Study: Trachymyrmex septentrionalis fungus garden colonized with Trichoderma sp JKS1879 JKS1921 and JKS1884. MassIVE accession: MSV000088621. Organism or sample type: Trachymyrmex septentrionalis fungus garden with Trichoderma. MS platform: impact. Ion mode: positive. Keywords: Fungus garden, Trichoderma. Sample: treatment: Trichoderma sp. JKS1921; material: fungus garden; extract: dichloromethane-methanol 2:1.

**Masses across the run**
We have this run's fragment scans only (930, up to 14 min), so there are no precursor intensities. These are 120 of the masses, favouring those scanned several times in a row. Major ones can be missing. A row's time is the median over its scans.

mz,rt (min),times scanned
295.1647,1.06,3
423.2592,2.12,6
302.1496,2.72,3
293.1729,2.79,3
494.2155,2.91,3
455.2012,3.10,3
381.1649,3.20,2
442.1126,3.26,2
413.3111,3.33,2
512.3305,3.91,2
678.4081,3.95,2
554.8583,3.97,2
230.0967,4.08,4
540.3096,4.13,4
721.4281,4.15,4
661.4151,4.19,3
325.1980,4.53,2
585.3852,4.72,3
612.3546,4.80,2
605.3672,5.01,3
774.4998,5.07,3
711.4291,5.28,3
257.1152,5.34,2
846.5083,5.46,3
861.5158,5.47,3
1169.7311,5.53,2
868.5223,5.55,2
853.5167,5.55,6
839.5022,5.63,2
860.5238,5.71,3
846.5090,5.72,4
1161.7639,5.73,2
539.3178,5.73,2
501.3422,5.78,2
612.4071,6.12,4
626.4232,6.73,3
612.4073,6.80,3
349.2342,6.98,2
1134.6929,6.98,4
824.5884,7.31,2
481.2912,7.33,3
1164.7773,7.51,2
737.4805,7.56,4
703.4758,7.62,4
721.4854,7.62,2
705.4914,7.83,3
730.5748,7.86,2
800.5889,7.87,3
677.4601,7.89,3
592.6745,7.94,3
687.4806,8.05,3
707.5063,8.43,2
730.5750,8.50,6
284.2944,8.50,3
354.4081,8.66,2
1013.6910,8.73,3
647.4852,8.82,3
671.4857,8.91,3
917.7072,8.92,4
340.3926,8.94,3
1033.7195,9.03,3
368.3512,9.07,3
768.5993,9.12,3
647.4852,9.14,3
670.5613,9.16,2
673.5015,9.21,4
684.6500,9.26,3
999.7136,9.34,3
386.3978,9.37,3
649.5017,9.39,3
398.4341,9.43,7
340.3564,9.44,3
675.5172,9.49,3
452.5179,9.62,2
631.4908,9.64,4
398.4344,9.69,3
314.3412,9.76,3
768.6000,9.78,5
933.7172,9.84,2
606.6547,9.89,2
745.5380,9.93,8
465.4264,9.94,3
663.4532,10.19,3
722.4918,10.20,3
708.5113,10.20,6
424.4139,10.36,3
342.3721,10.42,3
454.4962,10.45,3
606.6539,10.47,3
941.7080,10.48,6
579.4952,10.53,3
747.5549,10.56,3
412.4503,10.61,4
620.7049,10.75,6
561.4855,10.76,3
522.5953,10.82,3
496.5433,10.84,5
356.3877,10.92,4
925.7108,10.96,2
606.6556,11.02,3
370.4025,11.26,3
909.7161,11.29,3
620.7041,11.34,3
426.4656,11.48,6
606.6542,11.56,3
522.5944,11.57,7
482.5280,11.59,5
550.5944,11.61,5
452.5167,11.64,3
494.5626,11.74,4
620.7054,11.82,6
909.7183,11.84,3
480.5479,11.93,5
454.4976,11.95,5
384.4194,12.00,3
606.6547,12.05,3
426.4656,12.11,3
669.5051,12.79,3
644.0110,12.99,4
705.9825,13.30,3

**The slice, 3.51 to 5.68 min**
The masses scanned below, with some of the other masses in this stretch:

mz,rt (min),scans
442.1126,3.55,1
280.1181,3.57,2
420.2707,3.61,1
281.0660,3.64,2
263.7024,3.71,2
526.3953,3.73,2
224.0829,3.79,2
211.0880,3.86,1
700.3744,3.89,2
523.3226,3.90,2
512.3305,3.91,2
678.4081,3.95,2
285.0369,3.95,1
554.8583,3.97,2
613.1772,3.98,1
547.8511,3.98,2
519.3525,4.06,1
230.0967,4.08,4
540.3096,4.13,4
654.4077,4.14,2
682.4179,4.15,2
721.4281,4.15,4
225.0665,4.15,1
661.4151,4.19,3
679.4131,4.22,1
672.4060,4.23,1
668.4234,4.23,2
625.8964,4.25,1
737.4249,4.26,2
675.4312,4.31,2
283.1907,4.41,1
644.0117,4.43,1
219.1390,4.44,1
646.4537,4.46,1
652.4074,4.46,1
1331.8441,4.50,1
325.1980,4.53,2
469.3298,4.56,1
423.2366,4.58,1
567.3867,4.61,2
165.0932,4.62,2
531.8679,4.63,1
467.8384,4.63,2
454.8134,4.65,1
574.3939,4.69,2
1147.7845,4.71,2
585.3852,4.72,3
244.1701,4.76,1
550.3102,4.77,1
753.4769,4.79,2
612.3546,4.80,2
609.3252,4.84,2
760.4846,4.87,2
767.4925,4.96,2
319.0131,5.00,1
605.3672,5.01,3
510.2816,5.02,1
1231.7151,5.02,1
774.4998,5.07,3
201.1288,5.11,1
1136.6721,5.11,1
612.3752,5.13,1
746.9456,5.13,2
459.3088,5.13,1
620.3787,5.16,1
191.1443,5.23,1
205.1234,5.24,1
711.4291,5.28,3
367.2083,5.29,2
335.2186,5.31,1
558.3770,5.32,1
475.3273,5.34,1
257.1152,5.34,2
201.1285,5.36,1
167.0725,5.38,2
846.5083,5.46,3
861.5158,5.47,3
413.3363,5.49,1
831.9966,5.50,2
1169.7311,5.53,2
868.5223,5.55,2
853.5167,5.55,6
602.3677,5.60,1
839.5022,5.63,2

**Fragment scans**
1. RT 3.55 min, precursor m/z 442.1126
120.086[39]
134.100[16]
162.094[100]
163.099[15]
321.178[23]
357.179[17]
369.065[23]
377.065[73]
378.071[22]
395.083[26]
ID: Formula: undetermined. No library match.

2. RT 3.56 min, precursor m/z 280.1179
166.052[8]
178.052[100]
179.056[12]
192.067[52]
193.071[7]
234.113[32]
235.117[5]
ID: C14H18NO5+; most likely C14H17NO5 as [M+H]+. No structure assigned. Estimated probability 1.00.
Fragment ions: 234.113 C13H16NO3+ loss of CH2O2; 192.067 C10H10NO3+ loss of C4H8O2; 178.052 C9H8NO3+; 166.052 C8H8NO3+
Structure candidates for C14H17NO5 [M+H]+, most likely first: CC(C)CC(C(=O)O)N1Cc2c(O)cc(O)cc2C1=O (in silico) 22%; none of these 78%

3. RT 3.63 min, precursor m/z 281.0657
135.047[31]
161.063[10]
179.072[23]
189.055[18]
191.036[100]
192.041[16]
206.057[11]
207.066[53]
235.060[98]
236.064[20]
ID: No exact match. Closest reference: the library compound, Cc1oc(=O)c2c(O)cc(O)c(C=O)c2c1C ([M+H]+ 235.0601), shifted by +46.0055 (+CH2O2). So [M+H]+ of C13H12O7. The formula is firmer than the structure.
Fragment ions: 235.060 C12H11O5+ loss of CH2O2; 207.066 C11H11O4+ loss of C2H2O3; 206.057 C11H10O4+•; 191.036 C10H7O4+ loss of C3H6O3; 189.055 C11H9O3+ loss of C2H4O4; 179.072 C10H11O3+

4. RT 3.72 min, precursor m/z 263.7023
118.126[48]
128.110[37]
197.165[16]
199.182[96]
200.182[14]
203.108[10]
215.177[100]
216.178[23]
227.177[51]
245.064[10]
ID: Formula: undetermined. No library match.

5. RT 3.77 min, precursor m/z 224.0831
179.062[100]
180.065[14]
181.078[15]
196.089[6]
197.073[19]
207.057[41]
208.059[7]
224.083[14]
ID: Best structure, with high confidence: phenazine-1-carboxamide, NC(=O)c1cccc2nc3ccccc3nc12 (C13H9N3O, [M+H]+). Estimated probability 0.94. Likely class: Diazanaphthalenes.
Fragment ions: 224.083 C13H10N3O+ precursor; 207.057 C13H7N2O+ loss of NH3; 197.073 C12H9N2O+ loss of HCN; 196.089 C12H10N3+ loss of CO; 181.078 C12H9N2+ loss of HNCO; 179.062 C12H7N2+ loss of CH3NO
Structure candidates for C13H9N3O [M+H]+, most likely first: phenazine-1-carboxamide, NC(=O)c1cccc2nc3ccccc3nc12 94%; none of these 6%

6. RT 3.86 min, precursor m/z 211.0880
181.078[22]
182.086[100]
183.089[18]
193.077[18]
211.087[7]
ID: C13H11N2O+; most likely C13H10N2O as [M+H]+. No structure assigned. Estimated probability 0.99.
Fragment ions: 211.087 C13H11N2O+ precursor; 193.077 C13H9N2+ loss of H2O; 182.086 C12H10N2+•; 181.078 C12H9N2+ loss of CH2O
Structure candidates for C13H10N2O [M+H]+, most likely first: OC=Cc1nccc2c1[nH]c1ccccc12 (in silico) 7%; 2-(9H-pyrido[3,4-b]indol-4-yl)acetaldehyde, O=CCc1cncc2[nH]c3ccccc3c12 3%; none of these 90%

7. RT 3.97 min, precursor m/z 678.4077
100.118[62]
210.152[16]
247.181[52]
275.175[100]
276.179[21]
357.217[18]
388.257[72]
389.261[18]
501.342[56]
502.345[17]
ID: Tentative composition C33H60NO13+. This spectrum alone may not be enough to confirm it. Estimated probability 0.53.
Fragment ions: 501.342 C27H49O8+; 357.217 C18H31NO6+•

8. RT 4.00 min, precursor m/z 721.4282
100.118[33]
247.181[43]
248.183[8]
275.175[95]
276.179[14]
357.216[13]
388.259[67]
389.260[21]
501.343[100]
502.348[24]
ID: Tentative composition C39H57N6O7+. Estimated probability 0.53.
Fragment ions: 357.216 C16H29N4O5+

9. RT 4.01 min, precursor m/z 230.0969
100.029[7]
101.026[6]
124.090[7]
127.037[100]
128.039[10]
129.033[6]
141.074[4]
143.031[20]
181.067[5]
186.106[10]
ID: Tentative composition C9H16N3O2S+. A better scan would help confirm this.

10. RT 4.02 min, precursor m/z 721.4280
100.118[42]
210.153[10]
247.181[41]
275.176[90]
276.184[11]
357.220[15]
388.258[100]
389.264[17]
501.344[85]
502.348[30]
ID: Tentative composition C39H57N6O7+. Estimated probability 0.53.
Fragment ions: 388.258 C17H34N5O5+; 357.220 C21H29N2O3+; 247.181 C15H23N2O+

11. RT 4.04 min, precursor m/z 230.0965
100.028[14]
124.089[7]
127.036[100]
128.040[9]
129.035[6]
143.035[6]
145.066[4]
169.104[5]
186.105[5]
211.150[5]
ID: Tentative composition C9H16N3O2S+.

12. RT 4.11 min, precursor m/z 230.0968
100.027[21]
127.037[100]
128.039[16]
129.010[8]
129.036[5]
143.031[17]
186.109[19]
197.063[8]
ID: Tentative composition C9H16N3O2S+. A better scan would help confirm this.

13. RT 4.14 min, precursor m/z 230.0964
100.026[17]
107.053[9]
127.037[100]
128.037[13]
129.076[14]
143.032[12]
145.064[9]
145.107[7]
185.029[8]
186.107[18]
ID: Tentative composition C9H16N3O2S+.

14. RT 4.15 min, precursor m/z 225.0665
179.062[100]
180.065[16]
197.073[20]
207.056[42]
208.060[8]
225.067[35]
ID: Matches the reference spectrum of phenazine-1-carboxylic acid. Formula C13H8N2O2, ion [M+H]+, structure O=C(O)c1cccc2nc3ccccc3nc12.
Fragment ions: 225.067 C13H9N2O2+ precursor; 207.056 C13H7N2O+ loss of H2O; 197.073 C12H9N2O+ loss of CO; 179.062 C12H7N2+ loss of CH2O2

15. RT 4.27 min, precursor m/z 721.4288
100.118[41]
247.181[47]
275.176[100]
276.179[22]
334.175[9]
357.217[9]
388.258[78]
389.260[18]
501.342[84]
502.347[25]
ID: Tentative composition C39H57N6O7+. Estimated probability 0.53.
Fragment ions: 388.258 C17H34N5O5+; 334.175 C12H24N5O6+; 247.181 C15H23N2O+

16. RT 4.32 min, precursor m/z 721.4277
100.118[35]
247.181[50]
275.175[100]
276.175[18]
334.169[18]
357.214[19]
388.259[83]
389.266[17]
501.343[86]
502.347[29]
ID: Tentative composition C39H57N6O7+. Estimated probability 0.53.
Fragment ions: 276.175 C20H22N+

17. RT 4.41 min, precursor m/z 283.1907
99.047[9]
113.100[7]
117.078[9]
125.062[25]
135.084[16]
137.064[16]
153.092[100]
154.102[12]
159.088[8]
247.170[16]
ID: Ion formula C16H27O4+; adduct and structure open. Estimated probability 1.00.
Fragment ions: 247.170 C16H23O2+ loss of 2 H2O; 153.092 C9H13O2+

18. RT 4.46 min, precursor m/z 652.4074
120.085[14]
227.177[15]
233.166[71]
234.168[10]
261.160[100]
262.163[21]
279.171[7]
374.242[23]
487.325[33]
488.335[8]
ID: C36H54N5O6+; most likely C36H53N5O6 as [M+H]+. No structure assigned. Estimated probability 0.95.
Fragment ions: 487.325 C33H43O3+; 374.242 C16H32N5O5+; 279.171 C15H23N2O3+; 233.166 C14H21N2O+; 227.177 C12H23N2O2+

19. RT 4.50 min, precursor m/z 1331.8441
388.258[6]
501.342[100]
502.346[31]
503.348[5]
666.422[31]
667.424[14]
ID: Tentative composition C74H111N10O12+. This ion alone may not settle the call. Estimated probability 0.72.

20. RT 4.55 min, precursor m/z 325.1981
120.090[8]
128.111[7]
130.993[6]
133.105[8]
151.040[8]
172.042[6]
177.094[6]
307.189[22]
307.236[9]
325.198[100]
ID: Tentative composition C16H30NaO5+. A better scan would help confirm this.

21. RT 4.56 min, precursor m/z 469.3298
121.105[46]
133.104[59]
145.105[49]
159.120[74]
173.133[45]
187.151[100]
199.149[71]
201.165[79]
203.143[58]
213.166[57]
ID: Ion formula C30H45O4+; adduct and structure open. Estimated probability 1.00.
Fragment ions: 213.166 C16H21+; 203.143 C14H19O+; 201.165 C15H21+; 199.149 C15H19+; 187.151 C14H19+; 173.133 C13H17+

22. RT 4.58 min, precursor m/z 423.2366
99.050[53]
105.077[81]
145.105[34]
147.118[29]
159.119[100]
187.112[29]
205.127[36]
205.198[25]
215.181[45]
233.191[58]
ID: Ion formula C23H35O7+; adduct and structure open.

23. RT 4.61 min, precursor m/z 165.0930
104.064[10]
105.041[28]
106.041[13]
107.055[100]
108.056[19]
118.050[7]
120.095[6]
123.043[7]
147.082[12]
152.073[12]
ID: Formula: undetermined. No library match.

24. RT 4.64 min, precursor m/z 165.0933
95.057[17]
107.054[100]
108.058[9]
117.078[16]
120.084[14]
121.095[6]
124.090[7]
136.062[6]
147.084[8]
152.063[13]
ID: Formula: undetermined. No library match.

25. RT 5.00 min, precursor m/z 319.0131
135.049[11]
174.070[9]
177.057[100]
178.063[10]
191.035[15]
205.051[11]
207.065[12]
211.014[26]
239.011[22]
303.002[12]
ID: C13H13Cl2O5+; most likely C13H12Cl2O5 as [M+H]+. No structure assigned. Estimated probability 0.97. Likely class: Isocoumarins and derivatives.
Fragment ions: 239.011 C11H8ClO4+ loss of C2H5ClO; 207.065 C11H11O4+; 205.051 C11H9O4+; 191.035 C10H7O4+; 177.057 C10H9O3+
Structure candidates for C13H12Cl2O5 [M+H]+, most likely first: Dichlorodiaportin, COc1cc(O)c2c(=O)oc(CC(O)C(Cl)Cl)cc2c1 29%; none of these 71%

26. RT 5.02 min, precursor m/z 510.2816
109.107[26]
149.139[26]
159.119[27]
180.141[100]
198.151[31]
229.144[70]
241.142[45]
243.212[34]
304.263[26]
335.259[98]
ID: Low-mass fragments fit 159.119 C12H15+. Formula: undetermined. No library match.

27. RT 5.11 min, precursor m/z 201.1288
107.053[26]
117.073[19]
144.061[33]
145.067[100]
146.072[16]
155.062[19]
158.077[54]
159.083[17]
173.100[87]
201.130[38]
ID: Tentative composition C14H17O+. This spectrum alone may not be enough to confirm it. Some main peaks are unassigned, so the spectrum may be mixed.

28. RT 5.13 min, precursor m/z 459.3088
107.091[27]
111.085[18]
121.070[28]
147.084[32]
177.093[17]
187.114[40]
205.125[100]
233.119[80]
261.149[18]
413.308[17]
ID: Tentative composition C28H43O5+.

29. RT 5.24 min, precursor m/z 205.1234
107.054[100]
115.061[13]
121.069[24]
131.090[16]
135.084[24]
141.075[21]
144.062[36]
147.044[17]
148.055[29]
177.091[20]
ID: Tentative composition C13H17O2+. This spectrum alone may not be enough to confirm it. Some main peaks are unassigned, so the spectrum may be mixed.

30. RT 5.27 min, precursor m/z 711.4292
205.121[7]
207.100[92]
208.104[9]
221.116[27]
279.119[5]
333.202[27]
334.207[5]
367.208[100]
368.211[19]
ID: Tentative composition C36H64NaO12+. Estimated probability 0.63.
Fragment ions: 279.119 C22H15+; 221.116 C11H18NaO3+; 207.100 C10H16NaO3+; 205.121 C11H18NaO2+

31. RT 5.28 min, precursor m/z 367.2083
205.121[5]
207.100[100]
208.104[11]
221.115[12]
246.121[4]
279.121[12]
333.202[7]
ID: A weak lead: FA 18:2;O4, C18H32O6, [M+Na]+. Estimated probability 0.52.
Fragment ions: 279.121 C13H20NaO5+ loss of C5H12O; 221.115 C11H18NaO3+; 207.100 C10H16NaO3+; 205.121 C11H18NaO2+

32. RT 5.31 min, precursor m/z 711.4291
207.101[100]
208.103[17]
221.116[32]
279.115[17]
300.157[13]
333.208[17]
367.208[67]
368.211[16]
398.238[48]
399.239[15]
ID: Comes out with scan 31, and together they fit one molecule, C18H32O6, as [M+Na]+ there and [2M+Na]+ here. A weak lead: FA 18:2;O4, C18H32O6, [2M+Na]+. This ion alone may not settle the call. Estimated probability 0.50.
Fragment ions: 221.116 C11H18NaO3+; 207.101 C10H16NaO3+

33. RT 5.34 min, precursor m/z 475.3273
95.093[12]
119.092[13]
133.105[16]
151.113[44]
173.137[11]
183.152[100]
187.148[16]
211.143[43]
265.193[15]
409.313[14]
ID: Formula: undetermined. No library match.

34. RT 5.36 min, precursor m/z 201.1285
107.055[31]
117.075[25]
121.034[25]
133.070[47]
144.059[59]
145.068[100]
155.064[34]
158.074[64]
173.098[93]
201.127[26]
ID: Tentative composition C14H17O+. May be an in-source fragment. Some main peaks are unassigned, so the spectrum may be mixed.

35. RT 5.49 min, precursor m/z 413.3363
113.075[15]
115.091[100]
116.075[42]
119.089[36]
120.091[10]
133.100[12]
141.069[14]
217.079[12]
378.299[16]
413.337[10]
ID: C23H45N2O4+; most likely C23H44N2O4 as [M+H]+. No structure assigned. Some main peaks are unassigned, so the spectrum may be mixed.

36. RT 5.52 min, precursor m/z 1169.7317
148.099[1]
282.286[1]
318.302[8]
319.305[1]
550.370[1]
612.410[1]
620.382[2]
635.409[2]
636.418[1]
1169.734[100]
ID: Tentative composition C56H98N12NaO13+. This ion alone may not settle the call. Estimated probability 0.66.
Fragment ions: 1169.734 C56H98N12NaO13+ precursor; 318.302 C18H40NO3+; 148.099 C6H14NO3+

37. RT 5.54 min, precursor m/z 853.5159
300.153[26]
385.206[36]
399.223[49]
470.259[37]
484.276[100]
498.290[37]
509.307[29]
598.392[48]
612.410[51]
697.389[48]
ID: Formula: undetermined. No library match.

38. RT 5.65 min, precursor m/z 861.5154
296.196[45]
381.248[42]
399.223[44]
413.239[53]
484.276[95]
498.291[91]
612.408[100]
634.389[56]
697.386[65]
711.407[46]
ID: Formula: undetermined. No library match.

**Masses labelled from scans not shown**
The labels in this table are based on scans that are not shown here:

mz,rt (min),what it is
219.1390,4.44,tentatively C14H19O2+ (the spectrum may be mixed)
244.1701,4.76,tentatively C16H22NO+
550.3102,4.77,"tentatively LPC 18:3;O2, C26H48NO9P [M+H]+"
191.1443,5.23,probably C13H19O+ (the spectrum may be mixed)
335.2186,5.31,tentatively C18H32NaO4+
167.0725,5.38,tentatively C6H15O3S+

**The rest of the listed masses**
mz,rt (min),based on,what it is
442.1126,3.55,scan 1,no label
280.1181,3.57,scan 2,probably C14H17NO5 [M+H]+
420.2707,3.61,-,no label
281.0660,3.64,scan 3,probably C13H12O7 [M+H]+
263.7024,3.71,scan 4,no label
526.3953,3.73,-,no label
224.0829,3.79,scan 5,"phenazine-1-carboxamide, C13H9N3O [M+H]+"
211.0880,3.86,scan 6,probably C13H10N2O [M+H]+
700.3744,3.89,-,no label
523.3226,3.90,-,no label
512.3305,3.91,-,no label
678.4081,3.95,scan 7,tentatively C33H60NO13+
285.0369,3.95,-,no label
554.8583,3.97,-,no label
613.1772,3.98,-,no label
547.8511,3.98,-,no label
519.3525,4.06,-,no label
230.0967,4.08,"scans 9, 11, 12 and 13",tentatively C9H16N3O2S+
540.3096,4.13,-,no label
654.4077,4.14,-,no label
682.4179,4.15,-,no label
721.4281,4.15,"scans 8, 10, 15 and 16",tentatively C39H57N6O7+
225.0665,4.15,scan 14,"putatively phenazine-1-carboxylic acid, C13H8N2O2 [M+H]+"
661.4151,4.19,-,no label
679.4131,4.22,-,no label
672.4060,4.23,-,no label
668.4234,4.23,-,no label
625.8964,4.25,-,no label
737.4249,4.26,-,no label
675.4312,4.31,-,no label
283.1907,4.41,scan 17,C16H27O4+
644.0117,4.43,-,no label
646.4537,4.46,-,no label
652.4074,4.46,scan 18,probably C36H53N5O6 [M+H]+
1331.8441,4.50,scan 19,tentatively C74H111N10O12+
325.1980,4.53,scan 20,tentatively C16H30NaO5+
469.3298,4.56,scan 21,C30H45O4+
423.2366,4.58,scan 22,probably C23H35O7+
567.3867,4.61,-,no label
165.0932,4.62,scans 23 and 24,no label
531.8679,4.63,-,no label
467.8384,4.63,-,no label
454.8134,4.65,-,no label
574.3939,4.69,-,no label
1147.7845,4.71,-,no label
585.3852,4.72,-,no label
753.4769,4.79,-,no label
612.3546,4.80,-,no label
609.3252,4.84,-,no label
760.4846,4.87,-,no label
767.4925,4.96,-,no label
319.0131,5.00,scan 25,probably C13H12Cl2O5 [M+H]+
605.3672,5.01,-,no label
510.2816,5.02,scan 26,no label
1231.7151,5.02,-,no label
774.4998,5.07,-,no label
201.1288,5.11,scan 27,tentatively C14H17O+ (the spectrum may be mixed)
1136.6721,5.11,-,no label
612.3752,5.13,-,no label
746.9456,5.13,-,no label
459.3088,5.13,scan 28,tentatively C28H43O5+
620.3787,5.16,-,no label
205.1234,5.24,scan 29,tentatively C13H17O2+ (the spectrum may be mixed)
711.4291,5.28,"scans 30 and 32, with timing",probably [2M+Na]+ of the molecule that gives 367.2083 (tentatively FA 18:2;O4)
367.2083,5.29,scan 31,"tentatively FA 18:2;O4, C18H32O6 [M+Na]+"
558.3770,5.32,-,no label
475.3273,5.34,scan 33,no label
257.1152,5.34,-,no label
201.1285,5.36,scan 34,tentatively C14H17O+ (the spectrum may be mixed)
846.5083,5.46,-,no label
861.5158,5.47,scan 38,no label
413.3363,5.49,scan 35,probably C23H44N2O4 [M+H]+ (the spectrum may be mixed)
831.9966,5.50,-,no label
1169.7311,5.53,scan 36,tentatively C56H98N12NaO13+
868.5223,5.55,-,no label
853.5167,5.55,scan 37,no label
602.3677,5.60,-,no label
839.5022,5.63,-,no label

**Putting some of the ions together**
- At 5.29 min, 2 masses probably come from one molecule, tentatively FA 18:2;O4 (C18H32O6): 367.2083 [M+Na]+ and 711.4291 [2M+Na]+.